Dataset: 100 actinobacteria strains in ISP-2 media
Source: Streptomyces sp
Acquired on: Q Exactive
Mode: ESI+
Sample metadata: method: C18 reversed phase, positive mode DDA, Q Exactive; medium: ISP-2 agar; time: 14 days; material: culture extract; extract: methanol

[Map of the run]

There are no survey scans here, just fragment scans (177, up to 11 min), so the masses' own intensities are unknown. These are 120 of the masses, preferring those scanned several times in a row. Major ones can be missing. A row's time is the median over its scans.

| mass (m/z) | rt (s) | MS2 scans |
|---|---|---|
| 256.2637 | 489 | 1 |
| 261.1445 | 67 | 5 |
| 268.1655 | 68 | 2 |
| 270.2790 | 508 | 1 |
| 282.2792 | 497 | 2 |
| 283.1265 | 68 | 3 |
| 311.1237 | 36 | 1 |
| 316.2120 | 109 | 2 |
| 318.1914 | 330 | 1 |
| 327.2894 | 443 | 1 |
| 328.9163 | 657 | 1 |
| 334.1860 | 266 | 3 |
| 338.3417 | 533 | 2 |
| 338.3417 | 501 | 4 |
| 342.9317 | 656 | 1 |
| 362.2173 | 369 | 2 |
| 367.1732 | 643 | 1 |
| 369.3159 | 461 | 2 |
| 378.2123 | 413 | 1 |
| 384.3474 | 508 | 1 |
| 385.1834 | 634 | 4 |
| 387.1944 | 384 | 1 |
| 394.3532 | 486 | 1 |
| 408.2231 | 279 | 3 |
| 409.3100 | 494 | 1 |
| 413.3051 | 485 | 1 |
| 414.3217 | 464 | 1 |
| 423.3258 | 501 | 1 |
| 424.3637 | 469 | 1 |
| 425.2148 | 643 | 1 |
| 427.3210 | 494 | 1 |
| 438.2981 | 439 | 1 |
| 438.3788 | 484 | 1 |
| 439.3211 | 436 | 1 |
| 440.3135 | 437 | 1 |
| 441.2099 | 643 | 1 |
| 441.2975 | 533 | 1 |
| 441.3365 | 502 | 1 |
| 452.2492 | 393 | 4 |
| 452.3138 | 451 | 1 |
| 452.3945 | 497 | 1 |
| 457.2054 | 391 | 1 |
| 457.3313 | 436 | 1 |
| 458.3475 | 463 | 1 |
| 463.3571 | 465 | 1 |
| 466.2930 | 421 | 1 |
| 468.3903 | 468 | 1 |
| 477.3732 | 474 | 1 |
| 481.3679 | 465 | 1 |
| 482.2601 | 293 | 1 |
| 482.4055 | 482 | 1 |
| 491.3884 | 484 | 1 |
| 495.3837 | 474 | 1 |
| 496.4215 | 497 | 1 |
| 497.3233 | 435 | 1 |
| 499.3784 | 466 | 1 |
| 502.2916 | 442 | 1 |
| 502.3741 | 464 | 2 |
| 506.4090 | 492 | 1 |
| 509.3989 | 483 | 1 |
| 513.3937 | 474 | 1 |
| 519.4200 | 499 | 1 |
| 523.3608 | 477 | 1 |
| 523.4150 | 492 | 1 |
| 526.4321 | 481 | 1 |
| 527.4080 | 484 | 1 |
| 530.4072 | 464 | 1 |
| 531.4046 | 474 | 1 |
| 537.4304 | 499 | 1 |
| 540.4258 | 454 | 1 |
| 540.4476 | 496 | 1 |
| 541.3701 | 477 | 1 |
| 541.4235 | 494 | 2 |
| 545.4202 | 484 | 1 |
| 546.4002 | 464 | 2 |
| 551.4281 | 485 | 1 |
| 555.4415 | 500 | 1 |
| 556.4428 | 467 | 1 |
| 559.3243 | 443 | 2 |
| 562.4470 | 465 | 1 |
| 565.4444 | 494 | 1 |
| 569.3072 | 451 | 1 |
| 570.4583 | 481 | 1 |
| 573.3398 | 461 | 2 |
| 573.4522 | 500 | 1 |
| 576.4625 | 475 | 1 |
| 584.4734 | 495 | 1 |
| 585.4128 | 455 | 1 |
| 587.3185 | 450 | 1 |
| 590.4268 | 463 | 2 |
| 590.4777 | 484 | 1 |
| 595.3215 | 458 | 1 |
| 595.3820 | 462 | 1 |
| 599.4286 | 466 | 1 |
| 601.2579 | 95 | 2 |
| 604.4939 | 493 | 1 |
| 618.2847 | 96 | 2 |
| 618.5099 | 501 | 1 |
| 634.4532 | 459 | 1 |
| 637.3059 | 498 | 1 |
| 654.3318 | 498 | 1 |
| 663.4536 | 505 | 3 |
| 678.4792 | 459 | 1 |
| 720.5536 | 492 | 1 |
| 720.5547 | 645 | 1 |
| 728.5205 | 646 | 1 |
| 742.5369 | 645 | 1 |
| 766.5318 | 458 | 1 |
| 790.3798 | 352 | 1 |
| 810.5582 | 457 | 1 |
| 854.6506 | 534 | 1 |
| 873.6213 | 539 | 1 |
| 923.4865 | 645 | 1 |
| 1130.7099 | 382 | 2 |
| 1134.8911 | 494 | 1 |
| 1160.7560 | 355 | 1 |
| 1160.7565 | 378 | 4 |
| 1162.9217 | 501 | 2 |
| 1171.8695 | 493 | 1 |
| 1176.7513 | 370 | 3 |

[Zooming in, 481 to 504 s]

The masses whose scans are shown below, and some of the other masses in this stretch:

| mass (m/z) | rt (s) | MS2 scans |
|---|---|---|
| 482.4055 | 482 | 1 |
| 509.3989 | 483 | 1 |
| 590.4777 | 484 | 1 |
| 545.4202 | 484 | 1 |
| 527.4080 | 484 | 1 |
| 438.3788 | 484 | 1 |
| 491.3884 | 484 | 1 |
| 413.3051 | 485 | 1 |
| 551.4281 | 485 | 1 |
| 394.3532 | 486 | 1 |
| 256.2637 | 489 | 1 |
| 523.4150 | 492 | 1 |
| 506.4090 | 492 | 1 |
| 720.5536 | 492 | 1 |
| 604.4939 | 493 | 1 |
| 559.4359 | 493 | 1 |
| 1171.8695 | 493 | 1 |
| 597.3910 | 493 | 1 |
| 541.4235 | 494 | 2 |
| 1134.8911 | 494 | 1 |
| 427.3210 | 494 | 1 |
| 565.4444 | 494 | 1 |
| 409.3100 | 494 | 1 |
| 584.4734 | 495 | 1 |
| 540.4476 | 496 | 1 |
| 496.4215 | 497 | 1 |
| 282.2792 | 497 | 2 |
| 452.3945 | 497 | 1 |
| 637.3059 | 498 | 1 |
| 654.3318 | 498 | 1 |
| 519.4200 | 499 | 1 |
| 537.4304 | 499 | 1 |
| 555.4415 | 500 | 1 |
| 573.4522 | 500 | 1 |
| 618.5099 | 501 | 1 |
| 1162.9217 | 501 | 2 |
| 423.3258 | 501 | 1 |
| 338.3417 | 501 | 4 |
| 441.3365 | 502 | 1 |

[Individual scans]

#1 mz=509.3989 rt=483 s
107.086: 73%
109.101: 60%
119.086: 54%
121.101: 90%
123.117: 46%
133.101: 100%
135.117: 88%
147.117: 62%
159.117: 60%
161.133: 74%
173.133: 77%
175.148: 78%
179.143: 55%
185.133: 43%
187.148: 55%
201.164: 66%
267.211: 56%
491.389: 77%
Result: The ion is C34H53O3+.
Peak formulas, by exact mass:
- 107.086 C8H11+
- 109.101 C8H13+
- 119.086 C9H11+
- 133.101 C10H13+
- 135.117 C10H15+
- 147.117 C11H15+
- 159.117 C12H15+
- 161.133 C12H17+
- 173.133 C13H17+
- 175.148 C13H19+
- 179.143 C12H19O+
- 185.133 C14H17+
- 187.148 C14H19+
- 201.164 C15H21+
- 267.211 C20H27+
- 491.389 C34H51O2+ loss of H2O

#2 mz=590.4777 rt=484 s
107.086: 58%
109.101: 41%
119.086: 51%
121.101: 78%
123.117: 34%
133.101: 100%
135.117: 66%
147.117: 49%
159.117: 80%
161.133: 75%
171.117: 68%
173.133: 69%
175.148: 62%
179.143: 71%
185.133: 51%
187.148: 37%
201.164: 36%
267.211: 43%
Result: Tentative composition C36H64NO5+.
Peak formulas, by exact mass:
- 107.086 C8H11+
- 109.101 C8H13+
- 119.086 C9H11+
- 133.101 C10H13+
- 135.117 C10H15+
- 147.117 C11H15+
- 159.117 C12H15+
- 161.133 C12H17+
- 171.117 C13H15+
- 173.133 C13H17+
- 175.148 C13H19+
- 179.143 C12H19O+
- 185.133 C14H17+
- 187.148 C14H19+
- 201.164 C15H21+
- 267.211 C20H27+

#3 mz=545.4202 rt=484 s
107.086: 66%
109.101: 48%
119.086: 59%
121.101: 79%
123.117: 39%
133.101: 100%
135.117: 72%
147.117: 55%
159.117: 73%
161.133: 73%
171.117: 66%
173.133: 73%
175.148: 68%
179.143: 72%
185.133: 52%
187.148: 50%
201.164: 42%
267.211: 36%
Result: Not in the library, but it fragments like 3-O-Acetyl-16alpha-hydroxytrametenolic acid (CC(=O)OC1CCC2(C)C3=C(CCC2C1(C)C)C1(C)CC(O)C(C(CCC=C(C)C)C(=O)O)C1(C)CC3) offset by +30.0470 = +C2H6. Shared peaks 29, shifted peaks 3. Formula C34H56O5, [M+H]+. The scaffold is a hypothesis.
Peak formulas, by exact mass:
- 107.086 C8H11+
- 109.101 C8H13+
- 119.086 C9H11+
- 133.101 C10H13+
- 135.117 C10H15+
- 147.117 C11H15+
- 159.117 C12H15+
- 161.133 C12H17+
- 171.117 C13H15+
- 173.133 C13H17+
- 175.148 C13H19+
- 185.133 C14H17+
- 187.148 C14H19+
- 201.164 C15H21+
- 267.211 C20H27+

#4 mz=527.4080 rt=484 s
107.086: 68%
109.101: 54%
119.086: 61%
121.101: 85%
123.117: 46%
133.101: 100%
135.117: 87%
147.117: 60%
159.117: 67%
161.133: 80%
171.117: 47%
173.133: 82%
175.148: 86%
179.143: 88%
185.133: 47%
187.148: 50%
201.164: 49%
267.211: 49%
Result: Elutes with scan 3, and together they fit one molecule, C34H56O5, as [M+H]+ there and [M+H-H2O]+ here. So this ion is probably C34H55O4+.
Peak formulas, by exact mass:
- 107.086 C8H11+
- 109.101 C8H13+
- 119.086 C9H11+
- 133.101 C10H13+
- 135.117 C10H15+
- 147.117 C11H15+
- 159.117 C12H15+
- 161.133 C12H17+
- 171.117 C13H15+
- 173.133 C13H17+
- 175.148 C13H19+
- 179.143 C12H19O+
- 185.133 C14H17+
- 187.148 C14H19+
- 201.164 C15H21+

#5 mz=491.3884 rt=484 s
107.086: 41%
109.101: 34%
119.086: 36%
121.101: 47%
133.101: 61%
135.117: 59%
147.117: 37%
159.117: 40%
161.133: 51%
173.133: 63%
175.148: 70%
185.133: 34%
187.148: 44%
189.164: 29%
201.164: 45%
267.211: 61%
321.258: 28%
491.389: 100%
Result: The ion is C34H51O2+. This ion alone may not settle the call.
Peak formulas, by exact mass:
- 107.086 C8H11+
- 109.101 C8H13+
- 119.086 C9H11+
- 133.101 C10H13+
- 135.117 C10H15+
- 147.117 C11H15+
- 159.117 C12H15+
- 161.133 C12H17+
- 173.133 C13H17+
- 175.148 C13H19+
- 185.133 C14H17+
- 187.148 C14H19+
- 189.164 C14H21+
- 201.164 C15H21+
- 267.211 C20H27+
- 321.258 C24H33+ loss of C10H18O2
- 491.389 precursor

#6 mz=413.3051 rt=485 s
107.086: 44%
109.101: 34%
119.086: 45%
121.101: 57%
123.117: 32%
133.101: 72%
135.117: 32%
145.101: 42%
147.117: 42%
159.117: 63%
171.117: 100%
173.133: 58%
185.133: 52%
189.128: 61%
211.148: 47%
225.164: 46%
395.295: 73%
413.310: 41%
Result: Likely formula C27H40O3 ([M+H]+, ion C27H41O3+).
Ranked candidates for C27H40O3 [M+H]+:
- Calcipotriol, C=C1C(=CC=C2CCCC3(C)C2CCC3C(C)C=CC(O)C2CC2)CC(O)CC1O 0.17
- Valenciachrome, CC(C=CC=C(C)C1C=C2C(C)(C)CC(O)CC2(C)O1)=CC=CC=C(C)CCCO 0.09
- C=CCC(C)=CC=CC=C(C)C=CC=C(C)C(O)C=C1C(C)(C)CC(O)CC1(C)O 0.05
- Valenciaxanthin, CC(C=CC=C(C)C=CC12OC1(C)CC(O)CC2(C)C)=CC=CC=C(C)CCCO 0.04
- something else 0.65
Peak formulas, by exact mass:
- 107.086 C8H11+
- 109.101 C8H13+
- 119.086 C9H11+
- 133.101 C10H13+
- 135.117 C10H15+
- 145.101 C11H13+
- 147.117 C11H15+
- 159.117 C12H15+
- 171.117 C13H15+
- 173.133 C13H17+
- 185.133 C14H17+
- 189.128 C13H17O+
- 211.148 C16H19+
- 225.164 C17H21+ loss of C10H20O3
- 395.295 C27H39O2+ loss of H2O
- 413.310 precursor

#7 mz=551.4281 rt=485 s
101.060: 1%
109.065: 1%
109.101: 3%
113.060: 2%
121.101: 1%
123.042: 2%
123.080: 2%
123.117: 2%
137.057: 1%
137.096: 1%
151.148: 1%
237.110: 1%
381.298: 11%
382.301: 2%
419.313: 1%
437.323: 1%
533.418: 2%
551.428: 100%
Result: Losses from the precursor: H2O to 533.418. Candidate ion formulas, none certain: C31H60NaO6+, score 0.60. Top candidate: [M+Na]+ of C31H60O6. Under C31H60NaO6+: fragment formulas: 533.418 C31H58NaO5+, 437.323 C24H46NaO5+, 419.313 C24H44NaO4+, 237.110 C11H18NaO4+, 151.148 C11H19+, 137.096 C9H13O+, 137.057 C6H10NaO2+, 113.060 C6H9O2+, 109.101 C8H13+, 109.065 C7H9O+, 101.060 C5H9O2+. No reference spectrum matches.

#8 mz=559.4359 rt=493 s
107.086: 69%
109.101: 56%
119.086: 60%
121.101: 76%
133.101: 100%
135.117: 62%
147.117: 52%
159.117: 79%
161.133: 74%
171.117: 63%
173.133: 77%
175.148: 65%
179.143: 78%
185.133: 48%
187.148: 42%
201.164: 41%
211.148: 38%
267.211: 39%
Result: Likely formula C35H58O5 ([M+H]+, ion C35H59O5+). Class: Prenol lipids.
Ranked candidates for C35H58O5 [M+H]+:
- CC=C(C)C(O)C(C)C(O)CC=C(C)C=C(C)CC(C)=CCC=C(C)C(O)C(C)C1CCC(CCCC)C(=O)O1 0.15
- something else 0.85
Peak formulas, by exact mass:
- 107.086 C8H11+
- 109.101 C8H13+
- 119.086 C9H11+
- 133.101 C10H13+
- 135.117 C10H15+
- 147.117 C11H15+
- 159.117 C12H15+
- 161.133 C12H17+
- 171.117 C13H15+
- 173.133 C13H17+
- 175.148 C13H19+
- 179.143 C12H19O+
- 185.133 C14H17+
- 187.148 C14H19+
- 201.164 C15H21+
- 211.148 C16H19+
- 267.211 C20H27+

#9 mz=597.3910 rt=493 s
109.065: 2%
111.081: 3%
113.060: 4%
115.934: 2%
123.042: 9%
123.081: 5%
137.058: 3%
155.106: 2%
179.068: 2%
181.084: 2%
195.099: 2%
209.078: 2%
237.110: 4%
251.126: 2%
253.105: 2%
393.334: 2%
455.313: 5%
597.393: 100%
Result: Comes out with scan 8, and the two masses fit one molecule, C35H58O5, as [M+H]+ there and [M+K]+ here. That would make the ion C35H58KO5+.

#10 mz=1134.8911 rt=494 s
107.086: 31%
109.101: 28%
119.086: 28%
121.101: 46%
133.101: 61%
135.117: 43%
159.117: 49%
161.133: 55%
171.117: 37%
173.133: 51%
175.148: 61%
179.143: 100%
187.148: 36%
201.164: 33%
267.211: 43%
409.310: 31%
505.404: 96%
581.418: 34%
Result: Appears at about the same time as scan 8, and the two masses fit one molecule, C35H58O5, as [M+H]+ there and [2M+NH4]+ here. From this scan alone: Fragments with one fitting formula: 173.133 C13H17+, 171.117 C13H15+, 161.133 C12H17+, 159.117 C12H15+, 135.117 C10H15+, 133.101 C10H13+, 119.086 C9H11+, 109.101 C8H13+, 107.086 C8H11+. Formula: undetermined. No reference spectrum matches.

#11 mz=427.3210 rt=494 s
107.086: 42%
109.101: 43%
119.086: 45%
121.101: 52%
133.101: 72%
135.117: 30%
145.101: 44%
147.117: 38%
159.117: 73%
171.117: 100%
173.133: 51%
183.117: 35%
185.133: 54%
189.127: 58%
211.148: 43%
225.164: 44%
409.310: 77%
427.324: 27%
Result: Level 3: related to the [M+H-H2O]+ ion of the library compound, CC(CCC(=O)O)C1CCC2C3C(O)CC4CC(=O)CCC4(C)C3CCC12C, with +C4H6 (+54.0470 Da). 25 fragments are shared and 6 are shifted. That gives C28H43O3+. The scaffold is a hypothesis.
Peak formulas, by exact mass:
- 107.086 C8H11+
- 109.101 C8H13+
- 119.086 C9H11+
- 133.101 C10H13+
- 135.117 C10H15+
- 145.101 C11H13+
- 147.117 C11H15+
- 159.117 C12H15+
- 171.117 C13H15+
- 173.133 C13H17+
- 183.117 C14H15+
- 185.133 C14H17+
- 189.127 C13H17O+
- 211.148 C16H19+
- 225.164 C17H21+
- 409.310 C28H41O2+ loss of H2O
- 427.324 precursor

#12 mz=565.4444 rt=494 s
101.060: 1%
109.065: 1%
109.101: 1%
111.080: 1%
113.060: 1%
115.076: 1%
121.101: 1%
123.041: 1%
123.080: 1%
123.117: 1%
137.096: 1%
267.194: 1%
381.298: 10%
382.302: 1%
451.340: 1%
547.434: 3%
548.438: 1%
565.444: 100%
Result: Losses from the precursor: H2O to 547.434. Candidate ion formulas, none certain: C32H62NaO6+, score 0.68. Top candidate: [M+Na]+ of C32H62O6. Under C32H62NaO6+: peaks explained: 547.434 C32H60NaO5+, 451.340 C25H48NaO5+, 381.298 C21H42NaO4+, 137.096 C9H13O+, 115.076 C6H11O2+, 113.060 C6H9O2+, 111.080 C7H11O+, 109.101 C8H13+, 109.065 C7H9O+, 101.060 C5H9O2+. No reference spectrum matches.

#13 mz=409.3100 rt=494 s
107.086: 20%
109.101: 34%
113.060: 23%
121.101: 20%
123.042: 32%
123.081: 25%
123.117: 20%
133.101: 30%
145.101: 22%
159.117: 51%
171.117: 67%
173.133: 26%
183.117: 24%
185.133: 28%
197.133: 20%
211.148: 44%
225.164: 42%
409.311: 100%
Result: Tentative composition C28H41O2+.
Peak formulas, by exact mass:
- 107.086 C8H11+
- 109.101 C8H13+
- 113.060 C6H9O2+
- 133.101 C10H13+
- 145.101 C11H13+
- 159.117 C12H15+
- 171.117 C13H15+
- 173.133 C13H17+
- 183.117 C14H15+
- 185.133 C14H17+
- 197.133 C15H17+
- 211.148 C16H19+ loss of C12H22O2
- 225.164 C17H21+ loss of C11H20O2
- 409.311 precursor

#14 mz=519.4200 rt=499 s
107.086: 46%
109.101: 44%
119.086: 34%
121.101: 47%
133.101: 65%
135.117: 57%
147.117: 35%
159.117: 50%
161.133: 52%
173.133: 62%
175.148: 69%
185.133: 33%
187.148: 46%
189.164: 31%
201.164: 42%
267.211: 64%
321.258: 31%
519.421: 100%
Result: The ion is C36H55O2+. This ion alone may not settle the call.
Peak formulas, by exact mass:
- 107.086 C8H11+
- 109.101 C8H13+
- 119.086 C9H11+
- 133.101 C10H13+
- 135.117 C10H15+
- 147.117 C11H15+
- 159.117 C12H15+
- 161.133 C12H17+
- 173.133 C13H17+
- 175.148 C13H19+
- 185.133 C14H17+
- 187.148 C14H19+
- 189.164 C14H21+
- 201.164 C15H21+
- 267.211 C20H27+
- 321.258 C24H33+ loss of C12H22O2
- 519.421 precursor

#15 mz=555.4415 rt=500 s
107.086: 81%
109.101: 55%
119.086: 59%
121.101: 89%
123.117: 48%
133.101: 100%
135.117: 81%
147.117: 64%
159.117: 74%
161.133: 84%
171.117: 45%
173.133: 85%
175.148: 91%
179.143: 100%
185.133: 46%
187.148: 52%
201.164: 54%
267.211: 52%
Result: Level 3: related to the [M+H]+ ion of Dumortierigenin, CC1(C)CC(O)C23CC(OC2=O)C2(C)C(=CCC4C5(C)CCC(O)C(C)(C)C5CCC42C)C3C1, with +C6H12 (+84.0939 Da). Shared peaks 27, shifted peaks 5. So [M+H]+ of C36H58O4. The scaffold is a hypothesis.
Peak formulas, by exact mass:
- 107.086 C8H11+
- 109.101 C8H13+
- 119.086 C9H11+
- 133.101 C10H13+
- 135.117 C10H15+
- 147.117 C11H15+
- 159.117 C12H15+
- 161.133 C12H17+
- 171.117 C13H15+
- 173.133 C13H17+
- 175.148 C13H19+
- 185.133 C14H17+
- 187.148 C14H19+
- 201.164 C15H21+
- 267.211 C20H27+

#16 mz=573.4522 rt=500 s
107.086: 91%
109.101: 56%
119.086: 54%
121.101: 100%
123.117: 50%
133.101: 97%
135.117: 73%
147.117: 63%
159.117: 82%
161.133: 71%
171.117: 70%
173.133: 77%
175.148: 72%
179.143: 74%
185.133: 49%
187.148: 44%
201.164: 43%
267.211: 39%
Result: Tentative composition C36H61O5+.
Peak formulas, by exact mass:
- 107.086 C8H11+
- 109.101 C8H13+
- 119.086 C9H11+
- 133.101 C10H13+
- 135.117 C10H15+
- 147.117 C11H15+
- 159.117 C12H15+
- 161.133 C12H17+
- 171.117 C13H15+
- 173.133 C13H17+
- 175.148 C13H19+
- 179.143 C12H19O+
- 185.133 C14H17+
- 187.148 C14H19+
- 201.164 C15H21+
- 267.211 C20H27+

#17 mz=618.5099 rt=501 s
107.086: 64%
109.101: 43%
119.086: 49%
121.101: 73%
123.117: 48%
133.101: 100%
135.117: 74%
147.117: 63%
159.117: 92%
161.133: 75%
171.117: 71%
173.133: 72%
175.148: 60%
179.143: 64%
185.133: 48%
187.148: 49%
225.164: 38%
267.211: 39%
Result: Tentative composition C38H68NO5+.
Peak formulas, by exact mass:
- 107.086 C8H11+
- 109.101 C8H13+
- 119.086 C9H11+
- 133.101 C10H13+
- 135.117 C10H15+
- 147.117 C11H15+
- 159.117 C12H15+
- 161.133 C12H17+
- 171.117 C13H15+
- 173.133 C13H17+
- 175.148 C13H19+
- 179.143 C12H19O+
- 185.133 C14H17+
- 187.148 C14H19+
- 225.164 C17H21+
- 267.211 C20H27+

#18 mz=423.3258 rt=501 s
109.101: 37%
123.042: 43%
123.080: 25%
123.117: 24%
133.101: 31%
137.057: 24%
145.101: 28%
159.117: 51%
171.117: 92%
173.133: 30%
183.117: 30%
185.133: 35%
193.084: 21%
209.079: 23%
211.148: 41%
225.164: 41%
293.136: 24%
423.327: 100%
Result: Tentative composition C29H43O2+.
Peak formulas, by exact mass:
- 109.101 C8H13+
- 133.101 C10H13+
- 145.101 C11H13+
- 159.117 C12H15+
- 171.117 C13H15+
- 173.133 C13H17+
- 183.117 C14H15+
- 185.133 C14H17+
- 211.148 C16H19+
- 225.164 C17H21+ loss of C12H22O2
- 423.327 precursor

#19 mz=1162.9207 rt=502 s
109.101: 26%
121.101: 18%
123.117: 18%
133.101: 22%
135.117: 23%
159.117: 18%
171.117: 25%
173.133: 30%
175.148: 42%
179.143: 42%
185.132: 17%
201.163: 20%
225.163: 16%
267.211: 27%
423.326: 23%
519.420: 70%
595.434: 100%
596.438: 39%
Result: Fragments with one fitting formula: 173.133 C13H17+, 171.117 C13H15+, 159.117 C12H15+, 135.117 C10H15+, 133.101 C10H13+, 109.101 C8H13+. Formula: undetermined. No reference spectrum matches.

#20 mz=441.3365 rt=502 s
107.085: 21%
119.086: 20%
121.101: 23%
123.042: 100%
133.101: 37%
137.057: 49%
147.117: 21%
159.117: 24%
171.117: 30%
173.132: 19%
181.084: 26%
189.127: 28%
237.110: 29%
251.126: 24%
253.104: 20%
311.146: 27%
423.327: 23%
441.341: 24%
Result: Tentative composition C29H45O3+.
Peak formulas, by exact mass:
- 107.085 C8H11+
- 119.086 C9H11+
- 133.101 C10H13+
- 147.117 C11H15+
- 159.117 C12H15+
- 171.117 C13H15+
- 173.132 C13H17+
- 189.127 C13H17O+
- 423.327 C29H43O2+ loss of H2O
- 441.341 precursor

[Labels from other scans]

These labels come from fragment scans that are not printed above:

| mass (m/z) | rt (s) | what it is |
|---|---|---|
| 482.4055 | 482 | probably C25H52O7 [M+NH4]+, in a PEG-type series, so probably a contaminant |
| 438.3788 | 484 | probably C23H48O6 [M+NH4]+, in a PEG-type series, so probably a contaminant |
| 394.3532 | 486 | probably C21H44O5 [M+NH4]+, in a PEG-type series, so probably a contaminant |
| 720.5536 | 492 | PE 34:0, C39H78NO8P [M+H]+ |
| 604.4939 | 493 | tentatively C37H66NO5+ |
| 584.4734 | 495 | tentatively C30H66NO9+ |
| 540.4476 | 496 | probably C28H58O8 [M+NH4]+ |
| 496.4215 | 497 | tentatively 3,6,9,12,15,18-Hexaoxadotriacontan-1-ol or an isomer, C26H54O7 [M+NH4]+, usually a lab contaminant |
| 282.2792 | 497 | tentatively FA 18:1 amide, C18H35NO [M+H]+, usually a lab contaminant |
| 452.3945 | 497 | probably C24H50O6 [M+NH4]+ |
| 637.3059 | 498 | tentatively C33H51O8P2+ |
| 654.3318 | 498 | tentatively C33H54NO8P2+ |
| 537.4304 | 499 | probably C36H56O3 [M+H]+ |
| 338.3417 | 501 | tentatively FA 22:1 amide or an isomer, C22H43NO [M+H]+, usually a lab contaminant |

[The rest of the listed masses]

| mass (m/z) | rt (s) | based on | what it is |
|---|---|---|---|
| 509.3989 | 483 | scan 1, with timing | probably [M+H-2H2O]+ of the molecule that gives 545.4202 (C34H56O5) |
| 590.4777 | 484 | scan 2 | tentatively C36H64NO5+ |
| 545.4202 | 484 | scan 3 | probably C34H56O5 [M+H]+ |
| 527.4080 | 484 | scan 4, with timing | probably [M+H-H2O]+ of the molecule that gives 545.4202 (C34H56O5) |
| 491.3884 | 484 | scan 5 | probably C34H51O2+ |
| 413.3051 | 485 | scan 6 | probably C27H40O3 [M+H]+ |
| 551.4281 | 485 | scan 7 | not assigned |
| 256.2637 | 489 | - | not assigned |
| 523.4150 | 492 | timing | probably [M+H-2H2O]+ of the molecule that gives 559.4359 (C35H58O5) |
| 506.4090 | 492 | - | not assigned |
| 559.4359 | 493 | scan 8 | probably C35H58O5 [M+H]+ |
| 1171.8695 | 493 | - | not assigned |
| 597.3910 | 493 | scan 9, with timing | probably [M+K]+ of the molecule that gives 559.4359 (C35H58O5) |
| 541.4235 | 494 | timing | probably [M+H-H2O]+ of the molecule that gives 559.4359 (C35H58O5) |
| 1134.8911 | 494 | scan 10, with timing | probably [2M+NH4]+ of the molecule that gives 559.4359 (C35H58O5) |
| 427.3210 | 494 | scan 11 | C28H43O3+ |
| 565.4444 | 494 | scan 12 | not assigned |
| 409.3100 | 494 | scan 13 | tentatively C28H41O2+ |
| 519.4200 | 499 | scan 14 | probably C36H55O2+ |
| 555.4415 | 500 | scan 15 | probably C36H58O4 [M+H]+ |
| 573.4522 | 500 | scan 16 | tentatively C36H61O5+ |
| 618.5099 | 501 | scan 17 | tentatively C38H68NO5+ |
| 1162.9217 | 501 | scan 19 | not assigned |
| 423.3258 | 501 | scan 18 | tentatively C29H43O2+ |
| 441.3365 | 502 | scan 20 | tentatively C29H45O3+ |

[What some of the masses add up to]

- At 484 s, 3 masses probably come from one molecule, C34H56O5: 545.4202 [M+H]+, 527.4080 [M+H-H2O]+ and 509.3989 [M+H-2H2O]+.
- At 493 s, 5 masses probably come from one molecule, C35H58O5: 559.4359 [M+H]+, 597.3910 [M+K]+, 541.4235 [M+H-H2O]+, 523.4150 [M+H-2H2O]+ and 1134.8911 [2M+NH4]+.